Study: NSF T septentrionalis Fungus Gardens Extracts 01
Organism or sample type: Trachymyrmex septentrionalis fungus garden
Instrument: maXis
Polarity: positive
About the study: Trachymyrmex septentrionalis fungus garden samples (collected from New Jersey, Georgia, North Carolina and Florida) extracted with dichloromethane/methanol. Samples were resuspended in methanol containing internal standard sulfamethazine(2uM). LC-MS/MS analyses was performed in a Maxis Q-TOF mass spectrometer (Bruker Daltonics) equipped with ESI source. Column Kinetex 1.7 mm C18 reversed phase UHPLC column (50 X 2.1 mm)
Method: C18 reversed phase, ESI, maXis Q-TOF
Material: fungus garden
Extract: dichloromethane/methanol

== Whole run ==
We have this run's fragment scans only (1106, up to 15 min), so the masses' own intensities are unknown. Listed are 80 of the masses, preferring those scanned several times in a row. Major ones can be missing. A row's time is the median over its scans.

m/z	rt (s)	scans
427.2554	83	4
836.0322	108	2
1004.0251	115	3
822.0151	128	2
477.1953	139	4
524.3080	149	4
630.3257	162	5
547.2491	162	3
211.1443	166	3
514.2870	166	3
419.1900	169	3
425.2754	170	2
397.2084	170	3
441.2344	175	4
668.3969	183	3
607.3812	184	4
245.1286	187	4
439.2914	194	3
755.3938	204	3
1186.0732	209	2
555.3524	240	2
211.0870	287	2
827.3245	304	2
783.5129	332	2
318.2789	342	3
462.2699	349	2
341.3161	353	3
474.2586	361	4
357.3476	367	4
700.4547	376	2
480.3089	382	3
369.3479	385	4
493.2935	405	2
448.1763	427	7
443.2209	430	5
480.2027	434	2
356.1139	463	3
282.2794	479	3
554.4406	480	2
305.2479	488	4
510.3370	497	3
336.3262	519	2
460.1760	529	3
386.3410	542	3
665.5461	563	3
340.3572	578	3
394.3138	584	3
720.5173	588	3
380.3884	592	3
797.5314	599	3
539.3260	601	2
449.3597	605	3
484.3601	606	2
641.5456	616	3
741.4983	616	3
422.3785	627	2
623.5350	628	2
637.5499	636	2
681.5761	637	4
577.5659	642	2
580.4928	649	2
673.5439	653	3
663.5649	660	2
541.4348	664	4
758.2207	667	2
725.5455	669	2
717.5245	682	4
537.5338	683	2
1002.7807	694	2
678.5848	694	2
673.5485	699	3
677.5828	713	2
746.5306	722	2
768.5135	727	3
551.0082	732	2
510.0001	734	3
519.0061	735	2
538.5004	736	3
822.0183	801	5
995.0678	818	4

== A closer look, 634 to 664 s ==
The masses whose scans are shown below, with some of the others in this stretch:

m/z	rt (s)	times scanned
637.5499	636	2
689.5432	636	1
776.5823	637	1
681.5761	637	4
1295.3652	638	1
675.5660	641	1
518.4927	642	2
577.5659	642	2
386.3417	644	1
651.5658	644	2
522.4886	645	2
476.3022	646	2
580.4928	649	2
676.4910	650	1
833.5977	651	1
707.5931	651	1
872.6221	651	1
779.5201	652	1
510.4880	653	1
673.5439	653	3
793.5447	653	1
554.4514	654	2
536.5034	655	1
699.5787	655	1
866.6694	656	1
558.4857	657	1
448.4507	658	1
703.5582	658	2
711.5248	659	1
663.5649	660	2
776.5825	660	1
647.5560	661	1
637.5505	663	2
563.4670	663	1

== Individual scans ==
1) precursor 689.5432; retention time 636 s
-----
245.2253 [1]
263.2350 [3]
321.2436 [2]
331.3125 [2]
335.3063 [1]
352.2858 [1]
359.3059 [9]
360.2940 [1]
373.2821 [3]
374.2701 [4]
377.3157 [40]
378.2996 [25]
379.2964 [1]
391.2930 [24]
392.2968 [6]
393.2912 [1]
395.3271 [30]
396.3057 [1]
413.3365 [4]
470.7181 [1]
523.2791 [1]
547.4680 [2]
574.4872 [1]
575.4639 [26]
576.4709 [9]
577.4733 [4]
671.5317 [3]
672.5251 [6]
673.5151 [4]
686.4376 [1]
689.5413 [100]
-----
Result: Ion formula probably C39H74N2NaO6+. Another ion of the same compound would help confirm this.
Fragment ions:
  689.5413: C39H74N2NaO6+ (precursor)
  673.5151: C38H70N2NaO6+ (CH4 lost)
  671.5317: C39H72N2NaO5+ (H2O lost)
  391.2930: C21H40N2NaO3+
  378.2996: C23H40NO3+
  374.2701: C23H36NO3+
  373.2821: C21H38N2NaO2+
  359.3059: C23H39N2O+
  321.2436: C20H33O3+
  263.2350: C16H32NaO+

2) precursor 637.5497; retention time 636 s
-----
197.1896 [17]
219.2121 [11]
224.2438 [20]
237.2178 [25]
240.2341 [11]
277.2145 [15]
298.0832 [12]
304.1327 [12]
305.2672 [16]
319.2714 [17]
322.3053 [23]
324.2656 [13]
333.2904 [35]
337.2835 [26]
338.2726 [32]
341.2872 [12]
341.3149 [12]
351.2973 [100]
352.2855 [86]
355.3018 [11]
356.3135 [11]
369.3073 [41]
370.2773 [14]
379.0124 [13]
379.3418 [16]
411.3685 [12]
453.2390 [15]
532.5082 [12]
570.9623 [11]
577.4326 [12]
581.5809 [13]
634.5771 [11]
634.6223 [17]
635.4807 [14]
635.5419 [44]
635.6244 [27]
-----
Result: Ion formula probably C38H73N2O5+.

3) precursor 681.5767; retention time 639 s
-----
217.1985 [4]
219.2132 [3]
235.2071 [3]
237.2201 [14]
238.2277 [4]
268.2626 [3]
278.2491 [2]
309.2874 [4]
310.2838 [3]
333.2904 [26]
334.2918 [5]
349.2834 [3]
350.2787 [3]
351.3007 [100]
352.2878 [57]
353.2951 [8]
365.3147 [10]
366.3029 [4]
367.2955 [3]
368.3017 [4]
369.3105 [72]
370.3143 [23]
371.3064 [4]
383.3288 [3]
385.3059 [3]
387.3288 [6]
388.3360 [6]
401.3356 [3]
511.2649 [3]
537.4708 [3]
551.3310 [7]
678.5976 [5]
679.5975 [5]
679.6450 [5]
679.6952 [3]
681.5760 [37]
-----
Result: Ion C40H77N2O6+, likely [M+H]+ of C40H76N2O6; structure open.
Possible structures for C40H76N2O6 [M+H]+ (probability):
  CCCCCCCCCCCCCC(CC(=O)NC(CCCN)C(=O)O)OC(=O)CC(O)CCCCCCCC1CC1CCCCCC, p=0.45
  CCCCCCCCCCCCCC(CC(=O)NC(CCCN)C(=O)O)OC(=O)C(O)CCCCCCCCC1CC1CCCCCC, p=0.19
  something else, p=0.36
Fragment ions:
  681.5760: C40H77N2O6+ (precursor)
  369.3105: C21H41N2O3+
  365.3147: C22H41N2O2+
  353.2951: C24H37N2+
  352.2878: C24H36N2+•
  351.3007: C21H39N2O2+
  333.2904: C21H37N2O+
  237.2201: C16H29O+

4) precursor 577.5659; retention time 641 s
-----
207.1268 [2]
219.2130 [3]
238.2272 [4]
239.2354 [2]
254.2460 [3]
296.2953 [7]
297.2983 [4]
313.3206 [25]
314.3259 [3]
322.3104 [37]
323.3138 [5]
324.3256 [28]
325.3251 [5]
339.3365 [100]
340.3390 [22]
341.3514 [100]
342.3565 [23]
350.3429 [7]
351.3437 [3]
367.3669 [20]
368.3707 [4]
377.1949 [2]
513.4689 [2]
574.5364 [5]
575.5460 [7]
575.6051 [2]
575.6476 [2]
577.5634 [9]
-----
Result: Ion C37H73N2O2+, likely [M+H]+ of C37H72N2O2; structure open.
Possible structures for C37H72N2O2 [M+H]+ (probability):
  CCCCCCC=CCCCCCCCC(=O)NCCCCCNC(=O)CCCCCCCCCCCCCCC (in silico), p=0.21
  something else, p=0.79
Fragment ions:
  577.5634: C37H73N2O2+ (precursor)
  367.3669: C23H47N2O+
  350.3429: C23H44NO+
  341.3514: C21H45N2O+
  339.3365: C21H43N2O+
  324.3256: C21H42NO+
  322.3104: C21H40NO+
  313.3206: C19H41N2O+
  296.2953: C19H38NO+

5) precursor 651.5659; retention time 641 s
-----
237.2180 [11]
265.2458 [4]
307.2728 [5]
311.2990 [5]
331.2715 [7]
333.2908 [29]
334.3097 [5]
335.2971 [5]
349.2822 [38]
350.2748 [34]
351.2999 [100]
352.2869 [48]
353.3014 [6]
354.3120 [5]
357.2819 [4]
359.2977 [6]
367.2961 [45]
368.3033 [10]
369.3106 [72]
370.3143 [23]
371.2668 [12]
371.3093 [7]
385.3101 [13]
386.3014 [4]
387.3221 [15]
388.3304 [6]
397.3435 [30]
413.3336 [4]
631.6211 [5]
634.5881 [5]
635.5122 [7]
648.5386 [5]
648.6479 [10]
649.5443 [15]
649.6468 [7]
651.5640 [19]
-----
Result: Ion formula probably C39H75N2O5+.
Possible structures for C39H74N2O5 [M+H]+ (probability):
  CCCCCCCCC=CCCCCCCCC(=O)OC(CCCCCCCC)CCCCCCC(=O)NC(CCCN)C(=O)O, p=0.12
  something else, p=0.88
Fragment ions:
  651.5640: C39H75N2O5+ (precursor)
  397.3435: C23H45N2O3+
  387.3221: C21H43N2O4+
  369.3106: C21H41N2O3+
  367.2961: C21H39N2O3+
  352.2869: C24H36N2+•
  351.2999: C21H39N2O2+
  334.3097: C22H40NO+
  333.2908: C21H37N2O+
  307.2728: C19H35N2O+

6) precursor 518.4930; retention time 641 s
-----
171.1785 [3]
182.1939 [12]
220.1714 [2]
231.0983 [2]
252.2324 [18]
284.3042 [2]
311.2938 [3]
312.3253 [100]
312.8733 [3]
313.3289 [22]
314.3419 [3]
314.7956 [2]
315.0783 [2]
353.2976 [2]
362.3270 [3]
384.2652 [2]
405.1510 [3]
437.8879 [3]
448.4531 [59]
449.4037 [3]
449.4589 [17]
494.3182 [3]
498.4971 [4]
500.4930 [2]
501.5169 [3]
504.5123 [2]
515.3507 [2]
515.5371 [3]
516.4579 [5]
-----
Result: Ion formula probably C34H64NO2+. This scan alone may not settle the call.
Fragment ions:
  312.3253: C20H42NO+
  252.2324: C16H30NO+

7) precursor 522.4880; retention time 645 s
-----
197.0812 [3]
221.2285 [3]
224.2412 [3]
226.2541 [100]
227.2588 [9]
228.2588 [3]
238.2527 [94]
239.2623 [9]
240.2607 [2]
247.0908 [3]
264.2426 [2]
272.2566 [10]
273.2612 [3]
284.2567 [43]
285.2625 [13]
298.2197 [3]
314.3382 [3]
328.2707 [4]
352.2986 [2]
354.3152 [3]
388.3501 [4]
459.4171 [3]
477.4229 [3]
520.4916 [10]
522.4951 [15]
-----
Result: Ion formula probably C33H64NO3+. This scan alone may not settle the call.

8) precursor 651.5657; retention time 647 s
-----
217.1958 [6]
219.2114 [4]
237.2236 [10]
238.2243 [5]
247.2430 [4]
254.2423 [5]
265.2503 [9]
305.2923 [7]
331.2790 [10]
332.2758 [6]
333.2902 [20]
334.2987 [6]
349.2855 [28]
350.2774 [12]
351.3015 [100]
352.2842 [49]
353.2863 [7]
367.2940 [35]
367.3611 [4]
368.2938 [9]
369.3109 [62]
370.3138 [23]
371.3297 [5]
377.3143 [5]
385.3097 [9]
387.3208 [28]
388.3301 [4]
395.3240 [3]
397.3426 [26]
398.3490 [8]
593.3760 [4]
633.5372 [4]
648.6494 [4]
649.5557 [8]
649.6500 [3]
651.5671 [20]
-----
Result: Ion C39H75N2O5+, likely [M+H]+ of C39H74N2O5; structure open. Class: Carboxylic acids and derivatives.
Possible structures for C39H74N2O5 [M+H]+ (probability):
  CCCCCCCCC=CCCCCCCCC(=O)OC(CCCCCCCCCCCCC)CC(=O)NC(CCCN)C(=O)O (in silico), p=0.08
  CCCCCCCCC=CCCCCCCCC(=O)OC(CCCCCCCC)CCCCCCC(=O)NC(CCCN)C(=O)O, p=0.07
  something else, p=0.85
Fragment ions:
  651.5671: C39H75N2O5+ (precursor)
  397.3426: C23H45N2O3+
  387.3208: C21H43N2O4+
  377.3143: C23H41N2O2+
  369.3109: C21H41N2O3+
  367.2940: C21H39N2O3+
  352.2842: C21H38NO3+
  351.3015: C21H39N2O2+
  349.2855: C21H37N2O2+
  333.2902: C21H37N2O+
  219.2114: C16H27+
  217.1958: C16H25+

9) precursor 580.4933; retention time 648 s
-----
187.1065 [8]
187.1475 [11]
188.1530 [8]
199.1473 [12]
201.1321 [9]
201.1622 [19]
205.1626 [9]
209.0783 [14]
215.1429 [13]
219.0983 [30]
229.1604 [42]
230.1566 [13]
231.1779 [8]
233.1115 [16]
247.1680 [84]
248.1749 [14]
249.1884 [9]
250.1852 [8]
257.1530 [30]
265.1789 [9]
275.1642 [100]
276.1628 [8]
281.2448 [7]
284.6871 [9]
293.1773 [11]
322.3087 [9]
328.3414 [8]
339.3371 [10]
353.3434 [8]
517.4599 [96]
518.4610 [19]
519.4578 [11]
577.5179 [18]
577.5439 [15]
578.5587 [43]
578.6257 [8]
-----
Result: Ion formula probably C35H66NO5+.
Fragment ions:
  517.4599: C34H61O3+ (CH5NO2 lost)
  322.3087: C21H40NO+
  275.1642: C17H23O3+
  265.1789: C16H25O3+
  257.1530: C17H21O2+
  247.1680: C16H23O2+
  215.1429: C15H19O+
  199.1473: C15H19+
  187.1475: C14H19+

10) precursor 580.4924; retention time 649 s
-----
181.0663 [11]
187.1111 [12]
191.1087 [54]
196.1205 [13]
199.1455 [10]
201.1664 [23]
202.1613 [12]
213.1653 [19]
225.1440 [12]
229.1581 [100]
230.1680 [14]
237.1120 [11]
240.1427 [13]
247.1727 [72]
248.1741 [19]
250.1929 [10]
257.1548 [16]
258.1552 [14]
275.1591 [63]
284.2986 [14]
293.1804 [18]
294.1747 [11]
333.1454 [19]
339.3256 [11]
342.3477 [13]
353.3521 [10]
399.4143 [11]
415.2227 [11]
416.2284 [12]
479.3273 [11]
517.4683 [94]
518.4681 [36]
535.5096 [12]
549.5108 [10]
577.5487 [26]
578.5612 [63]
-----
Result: Ion formula probably C35H66NO5+. Much of the strong signal is not assigned to this ion.

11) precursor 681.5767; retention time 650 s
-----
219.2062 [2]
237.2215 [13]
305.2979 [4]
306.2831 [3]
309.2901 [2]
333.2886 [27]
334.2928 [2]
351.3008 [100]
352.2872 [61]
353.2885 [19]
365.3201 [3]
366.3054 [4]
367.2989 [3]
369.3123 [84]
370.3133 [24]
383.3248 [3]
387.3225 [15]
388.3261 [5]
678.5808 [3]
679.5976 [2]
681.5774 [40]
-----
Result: Ion C40H77N2O6+, likely [M+H]+ of C40H76N2O6; structure open.
Possible structures for C40H76N2O6 [M+H]+ (probability):
  CCCCCCCCCCCCCC(CC(=O)NC(CCCN)C(=O)O)OC(=O)CC(O)CCCCCCCC1CC1CCCCCC, p=0.45
  CCCCCCCCCCCCCC(CC(=O)NC(CCCN)C(=O)O)OC(=O)C(O)CCCCCCCCC1CC1CCCCCC, p=0.19
  something else, p=0.36
Fragment ions:
  681.5774: C40H77N2O6+ (precursor)
  387.3225: C21H43N2O4+
  369.3123: C21H41N2O3+
  352.2872: C24H36N2+•
  351.3008: C21H39N2O2+
  333.2886: C21H37N2O+
  237.2215: C16H29O+

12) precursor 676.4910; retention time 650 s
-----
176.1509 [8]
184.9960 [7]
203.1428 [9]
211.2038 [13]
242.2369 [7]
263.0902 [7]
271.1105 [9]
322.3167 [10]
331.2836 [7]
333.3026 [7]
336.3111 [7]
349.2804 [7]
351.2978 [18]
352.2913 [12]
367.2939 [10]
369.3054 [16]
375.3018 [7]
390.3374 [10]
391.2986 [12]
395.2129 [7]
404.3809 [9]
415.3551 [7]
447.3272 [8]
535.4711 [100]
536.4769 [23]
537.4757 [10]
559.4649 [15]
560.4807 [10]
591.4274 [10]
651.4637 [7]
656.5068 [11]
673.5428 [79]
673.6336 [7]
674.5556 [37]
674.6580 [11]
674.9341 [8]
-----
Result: Level 3: PE 31:1 | C36H70NO8P | [M+H]+. Only the total of carbons and double bonds is known.
Fragment ions:
  560.4807: C32H67NO4P+
  535.4711: C34H63O4+
  391.2986: C21H44O4P+
  390.3374: C25H44NO2+
  375.3018: C21H44O3P+
  331.2836: C19H39O4+
  263.0902: C14H15O5+
  203.1428: C14H19O+

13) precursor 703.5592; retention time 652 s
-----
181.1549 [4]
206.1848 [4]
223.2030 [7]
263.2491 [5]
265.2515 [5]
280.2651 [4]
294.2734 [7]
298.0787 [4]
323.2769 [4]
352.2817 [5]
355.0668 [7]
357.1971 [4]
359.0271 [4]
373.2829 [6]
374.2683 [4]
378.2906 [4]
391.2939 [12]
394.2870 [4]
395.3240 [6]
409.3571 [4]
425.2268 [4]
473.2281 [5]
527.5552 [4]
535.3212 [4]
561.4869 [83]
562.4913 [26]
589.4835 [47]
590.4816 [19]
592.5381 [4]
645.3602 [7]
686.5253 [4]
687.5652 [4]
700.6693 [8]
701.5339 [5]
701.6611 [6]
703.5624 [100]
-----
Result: Ion formula probably C40H76N2NaO6+. Another ion of the same compound would help confirm this.
Fragment ions:
  703.5624: C40H76N2NaO6+ (precursor)
  589.4835: C37H65O5+
  527.5552: C38H71+
  395.3240: C21H44N2NaO3+
  374.2683: C23H36NO3+
  352.2817: C19H39NNaO3+
  265.2515: C18H33O+
  263.2491: C17H31N2+
  223.2030: C13H28NaO+

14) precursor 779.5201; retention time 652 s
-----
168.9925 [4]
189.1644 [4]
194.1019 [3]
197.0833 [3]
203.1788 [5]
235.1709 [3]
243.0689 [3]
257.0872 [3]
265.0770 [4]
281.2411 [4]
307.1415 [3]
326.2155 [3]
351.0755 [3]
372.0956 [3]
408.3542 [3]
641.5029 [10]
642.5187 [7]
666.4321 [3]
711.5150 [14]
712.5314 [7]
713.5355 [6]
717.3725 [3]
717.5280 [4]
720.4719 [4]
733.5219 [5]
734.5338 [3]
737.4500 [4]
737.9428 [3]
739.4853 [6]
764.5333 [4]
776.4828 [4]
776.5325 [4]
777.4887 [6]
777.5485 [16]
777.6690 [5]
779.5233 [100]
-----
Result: Ion formula probably C42H77NaO9P+. Another ion of the same compound would help confirm this.

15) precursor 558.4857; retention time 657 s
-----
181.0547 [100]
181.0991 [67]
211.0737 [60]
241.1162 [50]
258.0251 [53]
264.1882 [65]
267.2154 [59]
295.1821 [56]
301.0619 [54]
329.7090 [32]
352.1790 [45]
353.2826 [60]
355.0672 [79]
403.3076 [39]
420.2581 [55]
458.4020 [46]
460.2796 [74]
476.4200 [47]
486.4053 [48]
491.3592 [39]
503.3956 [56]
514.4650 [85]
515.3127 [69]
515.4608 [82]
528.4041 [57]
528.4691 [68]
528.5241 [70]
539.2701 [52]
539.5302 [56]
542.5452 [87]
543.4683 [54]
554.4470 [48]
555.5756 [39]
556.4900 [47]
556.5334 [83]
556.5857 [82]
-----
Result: Composition C34H65NNaO3+; not identified further. Another ion of the same compound would help confirm this.

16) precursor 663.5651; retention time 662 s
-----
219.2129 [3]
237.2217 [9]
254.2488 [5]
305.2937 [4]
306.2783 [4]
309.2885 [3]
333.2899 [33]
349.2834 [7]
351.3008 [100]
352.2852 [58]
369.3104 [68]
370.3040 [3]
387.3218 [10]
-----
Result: Tentatively CCCCCCC=CCC=CCCCCCCCCCC(=O)OC(CCCCCC)CCCCCCC(=O)NC(CCCN)C(=O)O or a related isomer (C40H74N2O5, [M+H]+). Class: Carboxylic acids and derivatives.
Fragment ions:
  387.3218: C21H43N2O4+
  369.3104: C21H41N2O3+
  352.2852: C21H38NO3+
  351.3008: C21H39N2O2+
  349.2834: C21H37N2O2+
  333.2899: C21H37N2O+
  254.2488: C16H32NO+
  237.2217: C16H29O+

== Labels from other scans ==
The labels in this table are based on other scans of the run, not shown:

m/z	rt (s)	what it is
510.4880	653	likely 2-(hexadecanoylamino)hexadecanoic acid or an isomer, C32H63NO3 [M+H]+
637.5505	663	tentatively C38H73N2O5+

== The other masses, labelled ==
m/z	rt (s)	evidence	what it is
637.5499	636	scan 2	tentatively C38H73N2O5+
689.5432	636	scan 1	tentatively C39H74N2NaO6+
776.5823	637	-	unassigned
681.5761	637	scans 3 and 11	probably C40H76N2O6 [M+H]+
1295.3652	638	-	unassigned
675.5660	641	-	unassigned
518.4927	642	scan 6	tentatively C34H64NO2+
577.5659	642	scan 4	probably C37H72N2O2 [M+H]+
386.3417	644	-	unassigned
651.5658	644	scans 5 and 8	probably C39H74N2O5 [M+H]+
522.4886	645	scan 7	tentatively C33H64NO3+
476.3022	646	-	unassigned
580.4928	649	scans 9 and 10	tentatively C35H66NO5+
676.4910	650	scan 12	PE 31:1, C36H70NO8P [M+H]+
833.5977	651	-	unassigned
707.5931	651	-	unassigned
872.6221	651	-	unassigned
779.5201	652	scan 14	tentatively C42H77NaO9P+
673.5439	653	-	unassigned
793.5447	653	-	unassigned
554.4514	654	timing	probably [M+2Na-H]+ of the molecule that gives 510.4880 (likely 2-(hexadecanoylamino)hexadecanoic acid or an isomer)
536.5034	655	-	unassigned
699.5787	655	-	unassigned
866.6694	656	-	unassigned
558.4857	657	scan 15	probably C34H65NNaO3+
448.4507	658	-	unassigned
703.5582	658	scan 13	tentatively C40H76N2NaO6+
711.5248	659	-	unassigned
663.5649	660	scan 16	tentatively CCCCCCC=CCC=CCCCCCCCCCC(=O)OC(CCCCCC)CCCCCCC(=O)NC(CCCN)C(=O)O or an isomer, C40H74N2O5 [M+H]+
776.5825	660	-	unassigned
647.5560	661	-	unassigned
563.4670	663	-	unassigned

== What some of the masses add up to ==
- At 653 s, 2 masses probably come from one molecule, likely 2-(hexadecanoylamino)hexadecanoic acid or an isomer (C32H63NO3): 510.4880 [M+H]+ and 554.4514 [M+2Na-H]+.